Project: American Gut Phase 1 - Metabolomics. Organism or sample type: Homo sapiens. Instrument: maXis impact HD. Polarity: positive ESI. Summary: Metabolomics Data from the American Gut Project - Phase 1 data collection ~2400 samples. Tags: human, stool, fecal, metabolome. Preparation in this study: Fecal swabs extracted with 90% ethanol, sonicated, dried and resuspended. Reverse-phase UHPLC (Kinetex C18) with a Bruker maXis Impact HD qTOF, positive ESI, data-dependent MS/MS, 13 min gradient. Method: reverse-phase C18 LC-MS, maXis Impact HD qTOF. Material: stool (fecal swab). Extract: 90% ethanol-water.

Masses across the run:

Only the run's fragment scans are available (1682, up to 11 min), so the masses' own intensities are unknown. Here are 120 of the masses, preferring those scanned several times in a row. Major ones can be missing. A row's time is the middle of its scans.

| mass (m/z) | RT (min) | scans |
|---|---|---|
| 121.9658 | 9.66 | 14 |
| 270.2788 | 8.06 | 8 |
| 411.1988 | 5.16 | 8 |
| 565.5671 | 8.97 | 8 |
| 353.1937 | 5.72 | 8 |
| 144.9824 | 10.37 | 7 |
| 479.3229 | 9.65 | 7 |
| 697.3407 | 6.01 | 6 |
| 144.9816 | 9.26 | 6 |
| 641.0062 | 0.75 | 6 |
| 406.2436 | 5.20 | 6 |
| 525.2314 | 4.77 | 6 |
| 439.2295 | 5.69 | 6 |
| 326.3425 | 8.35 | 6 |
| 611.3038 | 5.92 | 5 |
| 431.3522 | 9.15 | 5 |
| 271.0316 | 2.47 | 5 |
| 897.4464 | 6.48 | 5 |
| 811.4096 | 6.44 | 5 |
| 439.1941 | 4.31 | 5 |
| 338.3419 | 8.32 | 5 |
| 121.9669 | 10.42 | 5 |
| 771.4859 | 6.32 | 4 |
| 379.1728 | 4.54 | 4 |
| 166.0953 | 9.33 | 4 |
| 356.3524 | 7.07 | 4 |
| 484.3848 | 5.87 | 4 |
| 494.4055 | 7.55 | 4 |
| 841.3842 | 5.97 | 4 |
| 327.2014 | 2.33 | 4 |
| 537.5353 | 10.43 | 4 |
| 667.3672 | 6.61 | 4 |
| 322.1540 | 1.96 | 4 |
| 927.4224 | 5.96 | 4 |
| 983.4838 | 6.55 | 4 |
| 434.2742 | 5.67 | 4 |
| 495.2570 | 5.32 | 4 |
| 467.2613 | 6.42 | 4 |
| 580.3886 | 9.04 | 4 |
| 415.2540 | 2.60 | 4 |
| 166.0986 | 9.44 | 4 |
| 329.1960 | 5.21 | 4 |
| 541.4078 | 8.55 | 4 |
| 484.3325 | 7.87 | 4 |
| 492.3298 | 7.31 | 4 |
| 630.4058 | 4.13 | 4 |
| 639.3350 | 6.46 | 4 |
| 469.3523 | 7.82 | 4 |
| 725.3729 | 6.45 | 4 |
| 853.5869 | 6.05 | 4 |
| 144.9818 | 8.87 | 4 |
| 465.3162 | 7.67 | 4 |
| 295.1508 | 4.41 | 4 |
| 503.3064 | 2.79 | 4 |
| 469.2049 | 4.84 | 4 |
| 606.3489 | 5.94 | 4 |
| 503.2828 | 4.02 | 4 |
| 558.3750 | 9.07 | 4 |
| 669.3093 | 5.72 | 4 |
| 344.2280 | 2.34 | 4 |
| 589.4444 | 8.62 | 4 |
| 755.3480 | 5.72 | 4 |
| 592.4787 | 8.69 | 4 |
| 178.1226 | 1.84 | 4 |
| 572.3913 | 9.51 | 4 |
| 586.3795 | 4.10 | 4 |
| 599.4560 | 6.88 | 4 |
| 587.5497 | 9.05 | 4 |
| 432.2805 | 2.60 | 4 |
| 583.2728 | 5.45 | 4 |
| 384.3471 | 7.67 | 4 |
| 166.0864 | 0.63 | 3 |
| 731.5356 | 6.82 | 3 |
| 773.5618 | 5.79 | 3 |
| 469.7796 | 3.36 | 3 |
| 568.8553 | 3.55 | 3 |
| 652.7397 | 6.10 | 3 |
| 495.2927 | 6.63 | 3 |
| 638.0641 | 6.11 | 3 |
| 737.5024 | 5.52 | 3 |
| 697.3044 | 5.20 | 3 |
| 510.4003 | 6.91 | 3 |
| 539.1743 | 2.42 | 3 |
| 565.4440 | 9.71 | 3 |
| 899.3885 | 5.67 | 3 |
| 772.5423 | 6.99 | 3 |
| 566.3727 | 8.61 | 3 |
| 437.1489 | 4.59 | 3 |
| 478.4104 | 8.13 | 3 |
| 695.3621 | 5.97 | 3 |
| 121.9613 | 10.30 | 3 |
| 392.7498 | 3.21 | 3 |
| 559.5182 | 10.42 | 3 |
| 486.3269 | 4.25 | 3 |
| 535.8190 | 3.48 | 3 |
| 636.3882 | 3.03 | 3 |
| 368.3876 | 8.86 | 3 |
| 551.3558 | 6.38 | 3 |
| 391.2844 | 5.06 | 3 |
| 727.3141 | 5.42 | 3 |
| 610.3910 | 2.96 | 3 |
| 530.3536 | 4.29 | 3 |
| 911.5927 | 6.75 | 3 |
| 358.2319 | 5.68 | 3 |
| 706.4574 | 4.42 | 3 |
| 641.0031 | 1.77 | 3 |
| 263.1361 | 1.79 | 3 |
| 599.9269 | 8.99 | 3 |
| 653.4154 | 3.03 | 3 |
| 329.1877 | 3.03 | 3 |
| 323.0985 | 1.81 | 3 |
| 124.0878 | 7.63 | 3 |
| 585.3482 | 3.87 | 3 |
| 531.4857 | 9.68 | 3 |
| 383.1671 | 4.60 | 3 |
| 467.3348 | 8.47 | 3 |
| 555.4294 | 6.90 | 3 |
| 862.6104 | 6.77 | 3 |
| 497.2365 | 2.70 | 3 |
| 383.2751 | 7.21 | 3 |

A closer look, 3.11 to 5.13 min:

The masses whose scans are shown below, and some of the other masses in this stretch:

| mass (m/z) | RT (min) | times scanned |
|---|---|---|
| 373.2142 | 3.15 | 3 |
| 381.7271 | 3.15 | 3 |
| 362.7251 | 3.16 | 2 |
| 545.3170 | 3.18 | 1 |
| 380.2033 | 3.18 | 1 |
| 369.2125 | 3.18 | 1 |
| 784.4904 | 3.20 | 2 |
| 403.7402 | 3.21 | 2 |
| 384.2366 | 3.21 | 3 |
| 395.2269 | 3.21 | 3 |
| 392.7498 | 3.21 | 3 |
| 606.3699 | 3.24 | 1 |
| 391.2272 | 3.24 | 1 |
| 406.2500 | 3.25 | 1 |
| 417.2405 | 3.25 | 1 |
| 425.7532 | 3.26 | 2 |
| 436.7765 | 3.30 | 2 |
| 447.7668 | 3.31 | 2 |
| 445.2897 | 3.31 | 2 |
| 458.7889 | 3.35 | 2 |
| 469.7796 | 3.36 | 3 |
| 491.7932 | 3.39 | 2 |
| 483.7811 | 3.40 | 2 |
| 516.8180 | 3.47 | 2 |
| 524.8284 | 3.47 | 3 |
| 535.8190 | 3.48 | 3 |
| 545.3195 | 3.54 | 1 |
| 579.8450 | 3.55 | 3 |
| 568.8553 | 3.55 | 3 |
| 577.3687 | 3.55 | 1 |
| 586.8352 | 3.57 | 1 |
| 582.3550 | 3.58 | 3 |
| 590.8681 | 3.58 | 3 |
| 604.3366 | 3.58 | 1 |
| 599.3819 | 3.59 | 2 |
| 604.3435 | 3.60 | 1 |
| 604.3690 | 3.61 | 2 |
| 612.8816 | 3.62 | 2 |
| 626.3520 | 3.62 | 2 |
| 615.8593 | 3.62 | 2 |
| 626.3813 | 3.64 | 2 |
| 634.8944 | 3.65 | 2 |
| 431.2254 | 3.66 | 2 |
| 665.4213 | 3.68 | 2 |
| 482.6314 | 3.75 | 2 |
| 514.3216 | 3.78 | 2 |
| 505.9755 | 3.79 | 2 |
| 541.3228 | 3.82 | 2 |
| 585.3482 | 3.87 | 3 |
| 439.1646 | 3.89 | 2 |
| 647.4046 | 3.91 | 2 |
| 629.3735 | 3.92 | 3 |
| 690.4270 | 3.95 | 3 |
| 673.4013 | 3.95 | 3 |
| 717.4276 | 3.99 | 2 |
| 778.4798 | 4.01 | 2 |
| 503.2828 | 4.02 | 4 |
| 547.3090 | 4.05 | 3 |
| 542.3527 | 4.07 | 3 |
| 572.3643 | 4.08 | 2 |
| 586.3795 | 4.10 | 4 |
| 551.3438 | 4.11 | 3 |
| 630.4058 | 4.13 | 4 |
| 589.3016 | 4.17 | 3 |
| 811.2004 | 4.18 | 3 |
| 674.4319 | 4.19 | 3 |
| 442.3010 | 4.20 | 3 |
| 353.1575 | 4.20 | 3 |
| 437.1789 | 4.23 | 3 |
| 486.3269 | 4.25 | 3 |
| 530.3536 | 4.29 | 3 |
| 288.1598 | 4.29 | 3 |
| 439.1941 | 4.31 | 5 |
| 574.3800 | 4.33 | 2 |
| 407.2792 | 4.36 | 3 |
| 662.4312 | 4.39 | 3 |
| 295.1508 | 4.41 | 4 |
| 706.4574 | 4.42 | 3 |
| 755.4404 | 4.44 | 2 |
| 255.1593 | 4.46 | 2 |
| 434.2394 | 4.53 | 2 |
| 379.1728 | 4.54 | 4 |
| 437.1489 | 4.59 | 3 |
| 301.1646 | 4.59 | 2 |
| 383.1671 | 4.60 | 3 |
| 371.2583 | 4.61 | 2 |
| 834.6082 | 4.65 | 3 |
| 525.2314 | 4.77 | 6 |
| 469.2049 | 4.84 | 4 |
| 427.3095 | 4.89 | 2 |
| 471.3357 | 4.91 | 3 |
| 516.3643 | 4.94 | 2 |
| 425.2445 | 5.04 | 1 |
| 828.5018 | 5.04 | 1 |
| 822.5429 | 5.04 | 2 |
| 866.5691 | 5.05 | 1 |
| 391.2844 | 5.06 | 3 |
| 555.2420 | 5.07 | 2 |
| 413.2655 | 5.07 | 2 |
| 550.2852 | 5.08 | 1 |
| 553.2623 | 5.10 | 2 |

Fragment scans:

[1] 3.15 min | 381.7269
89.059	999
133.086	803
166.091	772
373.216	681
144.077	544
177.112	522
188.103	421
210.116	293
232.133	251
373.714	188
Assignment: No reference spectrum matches. No confident formula. Low-mass fragments fit 89.059 C4H9O2+.

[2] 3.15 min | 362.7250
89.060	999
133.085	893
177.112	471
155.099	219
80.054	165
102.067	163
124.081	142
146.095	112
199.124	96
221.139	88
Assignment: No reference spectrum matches. No confident formula. Low-mass fragments fit 89.060 C4H9O2+.

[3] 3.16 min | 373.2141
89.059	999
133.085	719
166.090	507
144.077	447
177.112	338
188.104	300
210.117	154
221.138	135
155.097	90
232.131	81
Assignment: Probably not a sample metabolite as such: magnesium adduct ion, MgC11H33N4O8+. Estimated probability 0.58.

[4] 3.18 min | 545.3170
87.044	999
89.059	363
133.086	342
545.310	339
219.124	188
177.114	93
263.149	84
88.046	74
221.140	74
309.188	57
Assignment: Best ion formula, uncertain: C24H49O13+. Estimated probability 0.83.
Fragment ions:
- m/z 87.044 C4H7O2+
- m/z 89.059 C4H9O2+
- m/z 219.124 C10H19O5+
- m/z 263.149 C12H23O6+
- m/z 545.310 C24H49O13+ (precursor)

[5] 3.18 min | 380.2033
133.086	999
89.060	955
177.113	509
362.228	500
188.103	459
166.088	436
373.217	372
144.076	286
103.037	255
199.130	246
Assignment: Best ion formula, uncertain: C20H30NO6+.

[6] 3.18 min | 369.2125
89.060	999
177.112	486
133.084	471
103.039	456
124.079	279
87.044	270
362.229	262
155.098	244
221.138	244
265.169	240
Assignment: Probably not a sample metabolite as such: magnesium adduct ion, MgC15H36NO5Cl+. Estimated probability 0.52.

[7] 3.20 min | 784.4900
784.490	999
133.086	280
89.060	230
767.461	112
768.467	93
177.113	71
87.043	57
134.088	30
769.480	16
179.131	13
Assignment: Likely HO-PEG17-OH, OCCOCCOCCOCCOCCOCCOCCOCCOCCOCCOCCOCCOCCOCCOCCOCCOCCO (C34H70O18, [M+NH4]+). This scan alone may not settle the call. Estimated probability 0.79.
Fragment ions:
- m/z 87.043 C4H7O2+
- m/z 89.060 C4H9O2+ from *CCOCCO
- m/z 767.461 C34H71O18+ (loss of NH3)
- m/z 784.490 C34H74NO18+ (precursor)
Possible structures for C34H70O18 [M+NH4]+ (probability):
- HO-PEG17-OH, OCCOCCOCCOCCOCCOCCOCCOCCOCCOCCOCCOCCOCCOCCOCCOCCOCCO, p=0.79
- not listed, p=0.21

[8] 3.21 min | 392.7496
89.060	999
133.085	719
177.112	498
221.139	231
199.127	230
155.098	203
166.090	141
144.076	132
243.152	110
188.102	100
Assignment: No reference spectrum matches. No confident formula. Low-mass fragments fit 144.076 C5H10N3O2+, 89.060 C4H9O2+.

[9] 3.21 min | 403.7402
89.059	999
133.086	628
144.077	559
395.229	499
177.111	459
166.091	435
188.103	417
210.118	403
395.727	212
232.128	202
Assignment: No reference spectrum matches. No confident formula. Low-mass fragments fit 89.059 C4H9O2+.

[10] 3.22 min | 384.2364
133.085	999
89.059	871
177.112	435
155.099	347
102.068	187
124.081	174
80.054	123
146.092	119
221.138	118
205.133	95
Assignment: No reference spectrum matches. No confident formula. Low-mass fragments fit 89.059 C4H9O2+.

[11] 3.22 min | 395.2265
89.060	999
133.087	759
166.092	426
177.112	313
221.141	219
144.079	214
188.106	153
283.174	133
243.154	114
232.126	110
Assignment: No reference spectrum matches. No confident formula. Low-mass fragments fit 89.060 C4H9O2+.

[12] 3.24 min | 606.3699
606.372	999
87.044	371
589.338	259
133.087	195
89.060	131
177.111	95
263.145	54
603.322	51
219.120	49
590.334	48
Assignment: Composition C26H56NO14+; not identified further.

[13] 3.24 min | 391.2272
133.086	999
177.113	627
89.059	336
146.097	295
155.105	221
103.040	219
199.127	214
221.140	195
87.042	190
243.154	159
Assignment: Probably not a sample metabolite as such: magnesium adduct ion, MgC14H36N2O7Na+. Estimated probability 0.58.

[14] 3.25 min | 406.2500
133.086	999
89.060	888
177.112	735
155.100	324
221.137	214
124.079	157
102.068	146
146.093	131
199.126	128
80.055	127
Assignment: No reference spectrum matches. No confident formula. Low-mass fragments fit 89.060 C4H9O2+.

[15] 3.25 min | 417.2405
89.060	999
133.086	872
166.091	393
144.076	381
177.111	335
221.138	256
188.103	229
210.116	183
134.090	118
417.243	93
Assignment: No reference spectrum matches. No confident formula. Low-mass fragments fit 144.076 C5H10N3O2+, 89.060 C4H9O2+.

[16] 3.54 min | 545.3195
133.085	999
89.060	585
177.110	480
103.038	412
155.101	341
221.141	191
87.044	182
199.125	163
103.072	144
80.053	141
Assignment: Best ion formula, uncertain: C24H49O13+. This scan alone may not settle the call.

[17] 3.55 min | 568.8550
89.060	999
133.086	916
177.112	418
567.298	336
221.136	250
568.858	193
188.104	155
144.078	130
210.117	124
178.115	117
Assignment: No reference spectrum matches. No confident formula. Low-mass fragments fit 89.060 C4H9O2+.

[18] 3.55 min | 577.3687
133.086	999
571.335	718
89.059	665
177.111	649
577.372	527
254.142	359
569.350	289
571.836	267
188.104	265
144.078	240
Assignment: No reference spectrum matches. No confident formula. Low-mass fragments fit 89.059 C4H9O2+.

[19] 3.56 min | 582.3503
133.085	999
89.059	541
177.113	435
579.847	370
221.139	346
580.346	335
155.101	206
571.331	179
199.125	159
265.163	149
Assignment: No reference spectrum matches. No confident formula. Low-mass fragments fit 89.059 C4H9O2+.

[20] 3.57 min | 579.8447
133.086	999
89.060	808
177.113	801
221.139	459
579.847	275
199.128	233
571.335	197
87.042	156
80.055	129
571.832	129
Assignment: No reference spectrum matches. No confident formula. Low-mass fragments fit 89.060 C4H9O2+.

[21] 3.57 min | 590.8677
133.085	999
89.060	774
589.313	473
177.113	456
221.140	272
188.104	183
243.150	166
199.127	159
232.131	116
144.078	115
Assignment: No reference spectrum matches. No confident formula. Low-mass fragments fit 89.060 C4H9O2+.

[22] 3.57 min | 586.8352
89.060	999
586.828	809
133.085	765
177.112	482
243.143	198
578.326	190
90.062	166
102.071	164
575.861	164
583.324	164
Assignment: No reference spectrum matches. No confident formula. Low-mass fragments fit 89.060 C4H9O2+.

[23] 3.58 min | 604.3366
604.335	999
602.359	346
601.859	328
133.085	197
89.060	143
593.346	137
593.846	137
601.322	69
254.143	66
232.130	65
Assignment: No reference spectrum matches. No confident formula. Low-mass fragments fit 89.060 C4H9O2+.

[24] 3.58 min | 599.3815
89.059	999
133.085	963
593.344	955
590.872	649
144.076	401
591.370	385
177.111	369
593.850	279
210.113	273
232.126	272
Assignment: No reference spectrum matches. No confident formula. Low-mass fragments fit 144.076 C5H10N3O2+, 89.059 C4H9O2+.

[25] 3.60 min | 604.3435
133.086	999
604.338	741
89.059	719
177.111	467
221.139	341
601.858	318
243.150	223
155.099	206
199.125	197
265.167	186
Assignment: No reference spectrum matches. No confident formula. Low-mass fragments fit 89.059 C4H9O2+.

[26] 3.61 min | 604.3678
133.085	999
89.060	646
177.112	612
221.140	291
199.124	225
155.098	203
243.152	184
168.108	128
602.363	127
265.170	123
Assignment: Best ion formula, uncertain: C30H54NO11+. This scan alone may not settle the call. Estimated probability 0.85.
Fragment ions:
- m/z 89.060 C4H9O2+
- m/z 221.140 C13H19NO2+•

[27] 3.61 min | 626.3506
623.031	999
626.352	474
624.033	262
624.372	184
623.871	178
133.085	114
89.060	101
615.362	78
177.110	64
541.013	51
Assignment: Best ion formula, uncertain: C30H53NNaO11+. Another ion of the same compound would help confirm this. Some main peaks are unassigned, so the spectrum may be mixed.

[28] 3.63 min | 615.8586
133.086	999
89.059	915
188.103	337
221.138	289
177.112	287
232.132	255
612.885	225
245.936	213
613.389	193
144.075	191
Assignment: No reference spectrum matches. No confident formula. Low-mass fragments fit 89.059 C4H9O2+.

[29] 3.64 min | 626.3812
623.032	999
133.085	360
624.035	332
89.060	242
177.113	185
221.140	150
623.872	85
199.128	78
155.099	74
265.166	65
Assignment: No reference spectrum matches. No confident formula. Low-mass fragments fit 89.060 C4H9O2+.

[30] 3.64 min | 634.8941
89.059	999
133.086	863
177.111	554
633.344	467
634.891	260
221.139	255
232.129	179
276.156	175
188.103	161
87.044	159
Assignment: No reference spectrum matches. No confident formula. Low-mass fragments fit 89.059 C4H9O2+, 87.044 C4H7O2+.

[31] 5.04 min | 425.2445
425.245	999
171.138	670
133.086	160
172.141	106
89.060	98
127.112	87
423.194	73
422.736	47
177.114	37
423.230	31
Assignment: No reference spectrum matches. No confident formula. Low-mass fragments fit 127.112 C8H15O+, 89.060 C4H9O2+.

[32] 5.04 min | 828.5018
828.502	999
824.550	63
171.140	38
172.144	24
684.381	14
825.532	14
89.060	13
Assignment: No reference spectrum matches. No confident formula. Low-mass fragments fit 172.144 C8H18N3O+, 89.060 C4H9O2+.

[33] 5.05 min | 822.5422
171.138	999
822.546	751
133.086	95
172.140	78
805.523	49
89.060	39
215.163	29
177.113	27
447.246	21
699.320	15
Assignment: Likely CCCCCCCC(=O)OCCOCCOCCOCCOCCOCCOCCOCCOCCOCCOCCOCCOCCOCCOCCO (C38H76O17, [M+NH4]+). Estimated probability 0.73.
Fragment ions:
- m/z 171.138 C10H19O2+ from *CCOC(=O)CCCCCCC
- m/z 822.546 C38H80NO17+ (precursor)
Possible structures for C38H76O17 [M+NH4]+ (probability):
- CCCCCCCC(=O)OCCOCCOCCOCCOCCOCCOCCOCCOCCOCCOCCOCCOCCOCCOCCO, p=0.73
- CCCCC(CC)C(=O)OCCOCCOCCOCCOCCOCCOCCOCCOCCOCCOCCOCCOCCOCCOCCO, p=0.04
- not listed, p=0.23

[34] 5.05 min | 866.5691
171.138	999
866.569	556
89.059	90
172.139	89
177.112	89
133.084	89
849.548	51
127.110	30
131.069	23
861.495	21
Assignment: Likely CCCCCCCC(=O)OCCOCCOCCOCCOCCOCCOCCOCCOCCOCCOCCOCCOCCOCCOCCOCCO (C40H80O18, [M+NH4]+). Estimated probability 0.70.
Fragment ions:
- m/z 89.059 C4H9O2+ from *CCOCCO
- m/z 171.138 C10H19O2+ from *CCOC(=O)CCCCCCC
- m/z 866.569 C40H84NO18+ (precursor)
Possible structures for C40H80O18 [M+NH4]+ (probability):
- CCCCCCCC(=O)OCCOCCOCCOCCOCCOCCOCCOCCOCCOCCOCCOCCOCCOCCOCCOCCO, p=0.70
- not listed, p=0.30

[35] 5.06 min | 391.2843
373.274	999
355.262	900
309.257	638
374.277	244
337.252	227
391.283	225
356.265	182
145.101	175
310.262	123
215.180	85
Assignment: [M+H]+ of 12-Ketolithocholic acid (C24H38O4); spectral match. CC(CCC(=O)O)C1CCC2C3CCC4CC(O)CCC4(C)C3CC(=O)C12C.
Fragment ions:
- m/z 145.101 C11H13+
- m/z 215.180 C16H23+ (loss of C8H16O4)
- m/z 309.257 C23H33+
- m/z 337.252 C24H33O+ (loss of 3 H2O)
- m/z 355.262 C24H35O2+ (loss of 2 H2O)
- m/z 373.274 C24H37O3+ (loss of H2O)
- m/z 391.283 C24H39O4+ (precursor)

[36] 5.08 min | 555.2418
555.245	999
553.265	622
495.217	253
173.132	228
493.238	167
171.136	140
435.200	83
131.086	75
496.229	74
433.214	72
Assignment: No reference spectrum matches. No confident formula. Low-mass fragments fit 173.132 C13H17+, 131.086 C10H11+.

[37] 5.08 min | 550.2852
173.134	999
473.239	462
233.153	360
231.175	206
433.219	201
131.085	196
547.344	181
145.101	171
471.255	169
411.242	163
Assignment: Best ion formula, uncertain: C25H44NO12+. This scan alone may not settle the call.

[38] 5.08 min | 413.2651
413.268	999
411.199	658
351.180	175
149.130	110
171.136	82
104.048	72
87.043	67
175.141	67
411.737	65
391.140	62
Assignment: Appears at about the same time as scan 35, and together they fit one molecule, C24H38O4, as [M+H]+ there and [M+Na]+ here. That would make the ion C24H38NaO4+.

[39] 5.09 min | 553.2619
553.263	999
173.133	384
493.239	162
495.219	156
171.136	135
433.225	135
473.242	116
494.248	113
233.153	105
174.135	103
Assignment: Best ion formula, uncertain: C26H42NaO11+. This scan alone may not settle the call.

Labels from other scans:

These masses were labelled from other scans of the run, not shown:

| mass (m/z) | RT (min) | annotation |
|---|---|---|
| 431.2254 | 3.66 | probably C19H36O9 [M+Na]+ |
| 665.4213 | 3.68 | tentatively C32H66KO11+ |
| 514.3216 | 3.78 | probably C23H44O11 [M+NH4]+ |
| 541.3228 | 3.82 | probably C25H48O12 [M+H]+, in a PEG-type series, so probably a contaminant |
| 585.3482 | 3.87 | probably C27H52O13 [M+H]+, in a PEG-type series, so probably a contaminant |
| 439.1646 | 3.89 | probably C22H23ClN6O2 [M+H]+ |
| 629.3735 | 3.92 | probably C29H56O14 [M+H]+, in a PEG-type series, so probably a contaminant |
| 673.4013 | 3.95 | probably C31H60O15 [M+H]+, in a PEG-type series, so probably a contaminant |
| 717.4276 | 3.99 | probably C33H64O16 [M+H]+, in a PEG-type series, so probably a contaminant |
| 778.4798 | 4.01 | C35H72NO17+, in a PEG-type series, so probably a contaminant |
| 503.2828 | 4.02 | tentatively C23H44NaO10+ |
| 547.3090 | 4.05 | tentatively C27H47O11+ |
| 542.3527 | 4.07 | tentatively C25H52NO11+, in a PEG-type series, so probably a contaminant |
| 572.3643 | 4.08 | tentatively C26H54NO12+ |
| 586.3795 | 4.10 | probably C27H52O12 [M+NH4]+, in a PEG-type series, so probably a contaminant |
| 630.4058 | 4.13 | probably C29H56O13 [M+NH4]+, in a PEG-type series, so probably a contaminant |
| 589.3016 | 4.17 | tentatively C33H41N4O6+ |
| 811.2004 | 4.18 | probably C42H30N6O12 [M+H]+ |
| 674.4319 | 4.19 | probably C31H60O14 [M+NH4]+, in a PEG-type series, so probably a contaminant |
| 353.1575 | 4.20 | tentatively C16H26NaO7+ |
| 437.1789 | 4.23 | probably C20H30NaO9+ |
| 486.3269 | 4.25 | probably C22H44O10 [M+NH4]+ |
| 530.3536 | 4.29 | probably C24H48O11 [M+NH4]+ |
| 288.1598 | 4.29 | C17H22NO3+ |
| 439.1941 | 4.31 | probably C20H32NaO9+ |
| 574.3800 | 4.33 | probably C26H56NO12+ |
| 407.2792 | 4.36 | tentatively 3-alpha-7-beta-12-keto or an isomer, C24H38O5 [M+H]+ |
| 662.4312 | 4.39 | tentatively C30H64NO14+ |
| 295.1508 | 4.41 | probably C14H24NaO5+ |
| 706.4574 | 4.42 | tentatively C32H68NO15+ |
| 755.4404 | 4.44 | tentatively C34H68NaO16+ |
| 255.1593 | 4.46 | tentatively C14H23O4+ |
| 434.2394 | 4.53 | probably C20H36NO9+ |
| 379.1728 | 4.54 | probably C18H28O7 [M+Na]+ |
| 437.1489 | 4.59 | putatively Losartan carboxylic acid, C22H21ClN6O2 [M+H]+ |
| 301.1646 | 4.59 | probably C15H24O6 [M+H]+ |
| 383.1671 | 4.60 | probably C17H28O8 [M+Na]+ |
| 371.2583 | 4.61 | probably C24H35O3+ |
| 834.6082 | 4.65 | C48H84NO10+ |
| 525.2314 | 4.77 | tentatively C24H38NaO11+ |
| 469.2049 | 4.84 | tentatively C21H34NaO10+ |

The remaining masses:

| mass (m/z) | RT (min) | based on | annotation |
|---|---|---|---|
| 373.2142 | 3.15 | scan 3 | probably a magnesium adduct ion, in a PEG-type series, so probably a contaminant |
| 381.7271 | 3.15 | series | likely an ethoxylated polymer, in a series with steps of C2H4O |
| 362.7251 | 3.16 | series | likely an ethoxylated polymer, in a series with steps of C2H4O |
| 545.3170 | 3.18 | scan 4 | tentatively C24H49O13+ |
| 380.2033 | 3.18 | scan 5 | tentatively C20H30NO6+ |
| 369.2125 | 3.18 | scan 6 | probably a magnesium adduct ion, in a PEG-type series, so probably a contaminant |
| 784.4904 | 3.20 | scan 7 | likely HO-PEG17-OH, C34H70O18 [M+NH4]+, usually a lab contaminant |
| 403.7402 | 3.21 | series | likely an ethoxylated polymer, in a series with steps of C2H4O |
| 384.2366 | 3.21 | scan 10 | not assigned |
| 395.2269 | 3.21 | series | likely an ethoxylated polymer, in a series with steps of C2H4O |
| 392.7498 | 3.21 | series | likely an ethoxylated polymer, in a series with steps of C2H4O |
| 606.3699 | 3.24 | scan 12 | probably C26H56NO14+ |
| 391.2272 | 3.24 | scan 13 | probably a magnesium adduct ion, in a PEG-type series, so probably a contaminant |
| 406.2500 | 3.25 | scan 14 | not assigned |
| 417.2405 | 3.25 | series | likely an ethoxylated polymer, in a series with steps of C2H4O |
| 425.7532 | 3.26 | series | likely an ethoxylated polymer, in a series with steps of C2H4O |
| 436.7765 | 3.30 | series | likely an ethoxylated polymer, in a series with steps of C2H4O |
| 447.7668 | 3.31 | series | likely an ethoxylated polymer, in a series with steps of C2H4O |
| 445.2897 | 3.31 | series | likely an ethoxylated polymer, in a series with steps of C2H4O |
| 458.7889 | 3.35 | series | likely an ethoxylated polymer, in a series with steps of C2H4O |
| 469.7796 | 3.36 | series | likely an ethoxylated polymer, in a series with steps of C2H4O |
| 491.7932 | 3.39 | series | likely an ethoxylated polymer, in a series with steps of C2H4O |
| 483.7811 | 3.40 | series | likely an ethoxylated polymer, in a series with steps of C2H4O |
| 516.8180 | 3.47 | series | likely an ethoxylated polymer, in a series with steps of C2H4O |
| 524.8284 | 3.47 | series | likely an ethoxylated polymer, in a series with steps of C2H4O |
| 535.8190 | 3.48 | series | likely an ethoxylated polymer, in a series with steps of C2H4O |
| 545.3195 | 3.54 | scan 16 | tentatively C24H49O13+ |
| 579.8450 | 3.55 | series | likely an ethoxylated polymer, in a series with steps of C2H4O |
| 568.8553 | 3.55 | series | likely an ethoxylated polymer, in a series with steps of C2H4O |
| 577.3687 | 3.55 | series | likely an ethoxylated polymer, in a series with steps of C2H4O |
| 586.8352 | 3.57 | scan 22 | not assigned |
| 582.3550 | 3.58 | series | likely an ethoxylated polymer, in a series with steps of C2H4O |
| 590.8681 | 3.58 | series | likely an ethoxylated polymer, in a series with steps of C2H4O |
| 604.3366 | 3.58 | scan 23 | not assigned |
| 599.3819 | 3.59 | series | likely an ethoxylated polymer, in a series with steps of C2H4O |
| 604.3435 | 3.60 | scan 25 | not assigned |
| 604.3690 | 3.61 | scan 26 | tentatively C30H54NO11+, in a PEG-type series, so probably a contaminant |
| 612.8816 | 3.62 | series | likely an ethoxylated polymer, in a series with steps of C2H4O |
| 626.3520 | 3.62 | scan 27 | tentatively C30H53NNaO11+ (the spectrum may be mixed) |
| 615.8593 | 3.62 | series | likely an ethoxylated polymer, in a series with steps of C2H4O |
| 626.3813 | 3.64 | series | likely an ethoxylated polymer, in a series with steps of C2H4O |
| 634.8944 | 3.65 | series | likely an ethoxylated polymer, in a series with steps of C2H4O |
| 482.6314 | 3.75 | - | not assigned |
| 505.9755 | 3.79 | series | likely an ethoxylated polymer, in a series with steps of C2H4O |
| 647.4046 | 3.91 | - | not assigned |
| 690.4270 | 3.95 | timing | probably [M+NH4]+ of the molecule that gives 673.4013 (C31H60O15), in a PEG-type series, so probably a contaminant |
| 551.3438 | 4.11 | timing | probably [M+H-H2O]+ of the molecule that gives 586.3795 (C27H52O12), in a PEG-type series, so probably a contaminant |
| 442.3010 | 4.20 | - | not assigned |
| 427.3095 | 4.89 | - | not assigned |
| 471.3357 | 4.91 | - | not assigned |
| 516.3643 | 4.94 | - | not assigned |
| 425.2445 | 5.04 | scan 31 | not assigned |
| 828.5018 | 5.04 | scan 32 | not assigned |
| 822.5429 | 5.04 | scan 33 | likely CCCCCCCC(=O)OCCOCCOCCOCCOCCOCCOCCOCCOCCOCCOCCOCCOCCOCCOCCO, C38H76O17 [M+NH4]+, usually a lab contaminant |
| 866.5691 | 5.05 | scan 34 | likely CCCCCCCC(=O)OCCOCCOCCOCCOCCOCCOCCOCCOCCOCCOCCOCCOCCOCCOCCOCCO, C40H80O18 [M+NH4]+, usually a lab contaminant |
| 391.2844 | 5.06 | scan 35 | putatively 12-Ketolithocholic acid, C24H38O4 [M+H]+ |
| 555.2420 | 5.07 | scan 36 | not assigned |
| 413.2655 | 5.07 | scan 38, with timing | probably [M+Na]+ of the molecule that gives 391.2844 (putatively 12-Ketolithocholic acid) |
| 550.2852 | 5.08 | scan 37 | tentatively C25H44NO12+ |
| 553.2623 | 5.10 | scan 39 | tentatively C26H42NaO11+ |

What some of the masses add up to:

- At 3.95 min, 2 masses probably come from one molecule, C31H60O15, in a PEG-type series, so probably a contaminant: 673.4013 [M+H]+ and 690.4270 [M+NH4]+.
- At 4.10 min, 2 masses probably come from one molecule, C27H52O12, in a PEG-type series, so probably a contaminant: 586.3795 [M+NH4]+ and 551.3438 [M+H-H2O]+.
- At 5.06 min, 2 masses probably come from one molecule, putatively 12-Ketolithocholic acid (C24H38O4): 391.2844 [M+H]+ and 413.2655 [M+Na]+.